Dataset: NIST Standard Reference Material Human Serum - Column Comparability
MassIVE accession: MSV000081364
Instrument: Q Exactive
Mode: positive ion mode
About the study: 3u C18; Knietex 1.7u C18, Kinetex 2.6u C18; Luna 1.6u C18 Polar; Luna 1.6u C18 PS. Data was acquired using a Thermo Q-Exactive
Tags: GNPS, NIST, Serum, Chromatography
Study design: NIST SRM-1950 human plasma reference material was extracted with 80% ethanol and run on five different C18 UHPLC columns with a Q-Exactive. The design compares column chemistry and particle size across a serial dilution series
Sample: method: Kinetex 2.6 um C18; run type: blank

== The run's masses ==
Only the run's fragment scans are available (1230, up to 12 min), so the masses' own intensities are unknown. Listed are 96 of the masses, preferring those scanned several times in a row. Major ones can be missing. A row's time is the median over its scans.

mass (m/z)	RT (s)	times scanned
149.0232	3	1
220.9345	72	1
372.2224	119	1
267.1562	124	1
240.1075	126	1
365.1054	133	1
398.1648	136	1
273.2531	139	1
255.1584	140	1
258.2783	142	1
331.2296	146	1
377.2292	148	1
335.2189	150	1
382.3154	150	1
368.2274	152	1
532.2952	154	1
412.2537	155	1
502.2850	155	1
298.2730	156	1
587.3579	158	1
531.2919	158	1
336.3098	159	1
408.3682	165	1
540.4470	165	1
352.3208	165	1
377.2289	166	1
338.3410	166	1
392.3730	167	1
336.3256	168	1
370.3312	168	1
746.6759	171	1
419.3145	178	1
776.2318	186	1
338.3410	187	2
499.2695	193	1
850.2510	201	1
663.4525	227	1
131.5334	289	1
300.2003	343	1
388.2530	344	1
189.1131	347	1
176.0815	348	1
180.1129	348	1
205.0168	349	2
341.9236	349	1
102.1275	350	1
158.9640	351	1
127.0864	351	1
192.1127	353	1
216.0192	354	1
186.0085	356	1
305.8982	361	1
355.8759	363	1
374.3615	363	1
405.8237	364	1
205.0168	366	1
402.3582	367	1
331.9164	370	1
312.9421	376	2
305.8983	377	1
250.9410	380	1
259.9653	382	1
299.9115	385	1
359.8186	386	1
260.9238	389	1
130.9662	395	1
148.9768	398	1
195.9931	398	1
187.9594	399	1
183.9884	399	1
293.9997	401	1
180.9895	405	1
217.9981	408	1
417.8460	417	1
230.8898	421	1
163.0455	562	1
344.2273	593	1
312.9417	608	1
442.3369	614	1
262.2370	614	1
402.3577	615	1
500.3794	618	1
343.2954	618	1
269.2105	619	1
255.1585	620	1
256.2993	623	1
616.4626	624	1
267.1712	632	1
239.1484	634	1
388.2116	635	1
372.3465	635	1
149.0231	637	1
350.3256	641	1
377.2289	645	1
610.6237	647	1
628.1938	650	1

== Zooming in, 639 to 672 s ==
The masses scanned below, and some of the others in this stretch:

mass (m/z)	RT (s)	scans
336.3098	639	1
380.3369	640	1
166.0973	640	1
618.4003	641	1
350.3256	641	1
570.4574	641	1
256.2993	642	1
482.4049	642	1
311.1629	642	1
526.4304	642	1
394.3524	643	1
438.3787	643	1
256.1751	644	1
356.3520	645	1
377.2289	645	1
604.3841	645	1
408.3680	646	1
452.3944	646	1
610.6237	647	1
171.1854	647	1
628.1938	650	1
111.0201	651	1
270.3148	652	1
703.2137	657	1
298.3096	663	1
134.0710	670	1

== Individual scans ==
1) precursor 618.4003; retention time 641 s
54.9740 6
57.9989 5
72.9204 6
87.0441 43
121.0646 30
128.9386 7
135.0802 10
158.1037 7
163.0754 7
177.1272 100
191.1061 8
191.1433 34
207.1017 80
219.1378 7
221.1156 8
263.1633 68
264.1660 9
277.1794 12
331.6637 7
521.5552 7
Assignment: C35H56NO8+; most likely C35H52O8 as [M+NH4]+. No structure assigned. Likely class: Benzene and substituted derivatives.
Peak assignments:
- 87.0441 = C4H7O2+
- 121.0646 = C8H9O+
- 135.0802 = C9H11O+
- 163.0754 = C10H11O2+
- 177.1272 = C12H17O+
- 191.1061 = C12H15O2+
- 191.1433 = C13H19O+
- 207.1017 = C12H15O3+
- 219.1378 = C14H19O2+
- 263.1633 = C16H23O3+
- 277.1794 = C17H25O3+
Ranked candidates for C35H52O8 [M+NH4]+:
- 0.06 COc1c(C)cc(CCC(=O)OCCOCCOCCOC(=O)CCc2cc(C)c(O)c(C(C)(C)C)c2)cc1C(C)(C)C
- 0.05 CCC(C)(C)c1cc(CCC(=O)OCCOCCOCCOC(=O)CCc2cc(C)c(O)c(C(C)(C)C)c2)cc(C)c1O (in silico)
- 0.03 Cc1cc(CCC(=O)OCCOCCOCCOC(=O)CCc2cc(C(C)(C)C)c(O)c(C)c2C)cc(C(C)(C)C)c1O (in silico)
- 0.86 none of these

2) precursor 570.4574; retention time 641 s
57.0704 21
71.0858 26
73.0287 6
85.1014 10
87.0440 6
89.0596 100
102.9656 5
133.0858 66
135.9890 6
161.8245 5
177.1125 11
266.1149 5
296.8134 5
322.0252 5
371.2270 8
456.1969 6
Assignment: [M+NH4]+ of C29H60O9; a weak lead is CCCCCCCCCCCCCOCCOCCOCCOCCOCCOCCOCCOCCO or something close to it. Likely class: Organooxygen compounds.
Peak assignments:
- 57.0704 = C4H9+
- 71.0858 = C5H11+
- 73.0287 = C3H5O2+
- 85.1014 = C6H13+
- 87.0440 = C4H7O2+
- 89.0596 = C4H9O2+
- 133.0858 = C6H13O3+
- 177.1125 = C8H17O4+
- 371.2270 = C16H35O9+

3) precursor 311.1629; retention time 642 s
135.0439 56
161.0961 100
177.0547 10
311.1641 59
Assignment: Neutral formula C20H22O3 ([M+H]+); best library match Avobenzone, SMILES COc1ccc(C(=O)CC(=O)c2ccc(C(C)(C)C)cc2)cc1. Compound class: Linear 1,3-diarylpropanoids.
Peak assignments:
- 135.0439 = C8H7O2+ methylenedioxybenzyl or methoxybenzoyl
- 161.0961 = C11H13O+ (piece *C(=O)c1ccc(C(C)(C)C)cc1)
- 177.0547 = C10H9O3+ (piece *C(=O)CC(=O)c1ccc(OC)cc1)
- 311.1641 = C20H23O3+ precursor

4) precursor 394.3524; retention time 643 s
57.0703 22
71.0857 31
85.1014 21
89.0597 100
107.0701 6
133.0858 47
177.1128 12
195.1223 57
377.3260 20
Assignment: C21H48NO5+; most likely C21H44O5 as [M+NH4]+. No structure assigned. Likely class: Organooxygen compounds.
Peak assignments:
- 57.0703 = C4H9+
- 71.0857 = C5H11+
- 85.1014 = C6H13+
- 107.0701 = C4H11O3+
- 195.1223 = C8H19O5+
- 377.3260 = C21H45O5+

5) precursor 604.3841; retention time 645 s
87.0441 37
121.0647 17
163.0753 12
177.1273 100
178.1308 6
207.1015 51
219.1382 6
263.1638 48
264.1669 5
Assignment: Cc1cc(CCC(=O)OCCOCCOCCOC(=O)CCc2cc(C)c(O)c(C(C)(C)C)c2)cc(C(C)(C)C)c1O or a close isomer (C34H50O8, [M+NH4]+). Likely class: Benzene and substituted derivatives.
Peak assignments:
- 87.0441 = C4H7O2+
- 121.0647 = C8H9O+
- 163.0753 = C10H11O2+
- 177.1273 = C12H17O+
- 207.1015 = C12H15O3+
- 219.1382 = C14H19O2+
- 263.1638 = C16H23O3+
Ranked candidates for C34H50O8 [M+NH4]+:
- 0.43 Cc1cc(CCC(=O)OCCOCCOCCOC(=O)CCc2cc(C)c(O)c(C(C)(C)C)c2)cc(C(C)(C)C)c1O
- 0.57 none of these

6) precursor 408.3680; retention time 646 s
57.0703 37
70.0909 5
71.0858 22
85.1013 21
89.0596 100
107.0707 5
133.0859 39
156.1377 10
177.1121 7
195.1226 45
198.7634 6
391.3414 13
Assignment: [M+NH4]+ of C22H46O5; a weak lead is 2-[2-[2-(2-tetradecoxyethoxy)ethoxy]ethoxy]ethanol, CCCCCCCCCCCCCCOCCOCCOCCOCCO or something close to it. Likely class: Organooxygen compounds.
Peak assignments:
- 57.0703 = C4H9+
- 71.0858 = C5H11+
- 85.1013 = C6H13+
- 107.0707 = C4H11O3+
- 156.1377 = C9H18NO+
- 195.1226 = C8H19O5+
- 391.3414 = C22H47O5+
Ranked candidates for C22H46O5 [M+NH4]+:
- 0.40 2-[2-[2-(2-tetradecoxyethoxy)ethoxy]ethoxy]ethanol, CCCCCCCCCCCCCCOCCOCCOCCOCCO
- 0.60 none of these

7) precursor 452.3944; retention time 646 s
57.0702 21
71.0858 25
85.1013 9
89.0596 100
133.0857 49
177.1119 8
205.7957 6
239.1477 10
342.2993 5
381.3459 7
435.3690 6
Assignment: [M+NH4]+ of C24H50O6; a weak lead is CCCCCCCCCCCCCCOCCOCCOCCOCCOCCO or something close to it. Likely class: Organooxygen compounds.
Peak assignments:
- 57.0702 = C4H9+
- 71.0858 = C5H11+
- 85.1013 = C6H13+
- 239.1477 = C10H23O6+
- 435.3690 = C24H51O6+
Ranked candidates for C24H50O6 [M+NH4]+:
- 0.33 CCCCCCCCCCCCCCOCCOCCOCCOCCOCCO
- 0.67 none of these

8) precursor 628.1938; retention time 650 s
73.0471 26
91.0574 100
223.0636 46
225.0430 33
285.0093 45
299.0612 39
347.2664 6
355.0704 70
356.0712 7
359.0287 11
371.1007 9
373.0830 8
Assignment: Reads as siloxane background ion.

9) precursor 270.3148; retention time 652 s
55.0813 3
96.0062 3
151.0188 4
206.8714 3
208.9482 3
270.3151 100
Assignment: Best ion formula, uncertain: C18H40N+.

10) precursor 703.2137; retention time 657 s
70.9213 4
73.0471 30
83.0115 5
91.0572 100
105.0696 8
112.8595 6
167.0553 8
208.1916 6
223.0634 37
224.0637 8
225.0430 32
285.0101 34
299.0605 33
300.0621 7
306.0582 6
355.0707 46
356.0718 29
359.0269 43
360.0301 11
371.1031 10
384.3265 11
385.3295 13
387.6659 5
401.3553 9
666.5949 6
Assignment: Reads as siloxane background ion.

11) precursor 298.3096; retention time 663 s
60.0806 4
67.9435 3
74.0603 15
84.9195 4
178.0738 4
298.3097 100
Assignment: C19H40NO+; most likely C19H39NO as [M+H]+. No structure assigned.
Peak assignments:
- 60.0806 = C3H10N+
- 74.0603 = C3H8NO+
- 298.3097 = C19H40NO+ precursor

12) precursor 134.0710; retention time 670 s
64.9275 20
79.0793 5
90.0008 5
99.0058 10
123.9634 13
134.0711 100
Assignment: Best ion formula, uncertain: C7H8N3+.

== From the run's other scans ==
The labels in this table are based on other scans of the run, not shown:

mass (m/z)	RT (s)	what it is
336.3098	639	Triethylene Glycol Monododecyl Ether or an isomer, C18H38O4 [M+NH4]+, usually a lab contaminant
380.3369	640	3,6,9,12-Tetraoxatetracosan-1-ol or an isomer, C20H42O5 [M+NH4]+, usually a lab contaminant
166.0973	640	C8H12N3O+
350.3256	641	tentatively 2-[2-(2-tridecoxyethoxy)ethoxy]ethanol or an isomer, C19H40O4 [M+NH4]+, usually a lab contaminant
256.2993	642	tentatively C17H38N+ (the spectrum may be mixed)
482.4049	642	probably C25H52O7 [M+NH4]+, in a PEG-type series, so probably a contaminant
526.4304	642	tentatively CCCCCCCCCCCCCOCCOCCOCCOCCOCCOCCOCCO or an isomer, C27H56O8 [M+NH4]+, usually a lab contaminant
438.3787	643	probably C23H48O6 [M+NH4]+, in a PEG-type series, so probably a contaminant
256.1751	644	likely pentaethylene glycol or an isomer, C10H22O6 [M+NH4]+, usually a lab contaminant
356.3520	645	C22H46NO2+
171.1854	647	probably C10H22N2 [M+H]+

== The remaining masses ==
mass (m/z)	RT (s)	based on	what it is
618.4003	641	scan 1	probably C35H52O8 [M+NH4]+
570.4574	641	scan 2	tentatively CCCCCCCCCCCCCOCCOCCOCCOCCOCCOCCOCCOCCO or an isomer, C29H60O9 [M+NH4]+, usually a lab contaminant
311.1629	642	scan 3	putatively Avobenzone, C20H22O3 [M+H]+
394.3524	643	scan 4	probably C21H44O5 [M+NH4]+, in a PEG-type series, so probably a contaminant
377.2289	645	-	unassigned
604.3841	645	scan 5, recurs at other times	Cc1cc(CCC(=O)OCCOCCOCCOC(=O)CCc2cc(C)c(O)c(C(C)(C)C)c2)cc(C(C)(C)C)c1O or an isomer, C34H50O8 [M+NH4]+, usually a lab contaminant (perhaps background, or a peak's tail)
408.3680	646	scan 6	tentatively 2-[2-[2-(2-tetradecoxyethoxy)ethoxy]ethoxy]ethanol or an isomer, C22H46O5 [M+NH4]+, usually a lab contaminant
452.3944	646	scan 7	tentatively CCCCCCCCCCCCCCOCCOCCOCCOCCOCCO or an isomer, C24H50O6 [M+NH4]+, usually a lab contaminant
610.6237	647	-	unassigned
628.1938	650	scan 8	probably a siloxane background ion
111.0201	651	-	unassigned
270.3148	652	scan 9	tentatively C18H40N+
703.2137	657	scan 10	probably a siloxane background ion
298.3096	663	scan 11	probably C19H39NO [M+H]+
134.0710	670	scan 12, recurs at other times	tentatively C7H8N3+ (perhaps background, or a peak's tail)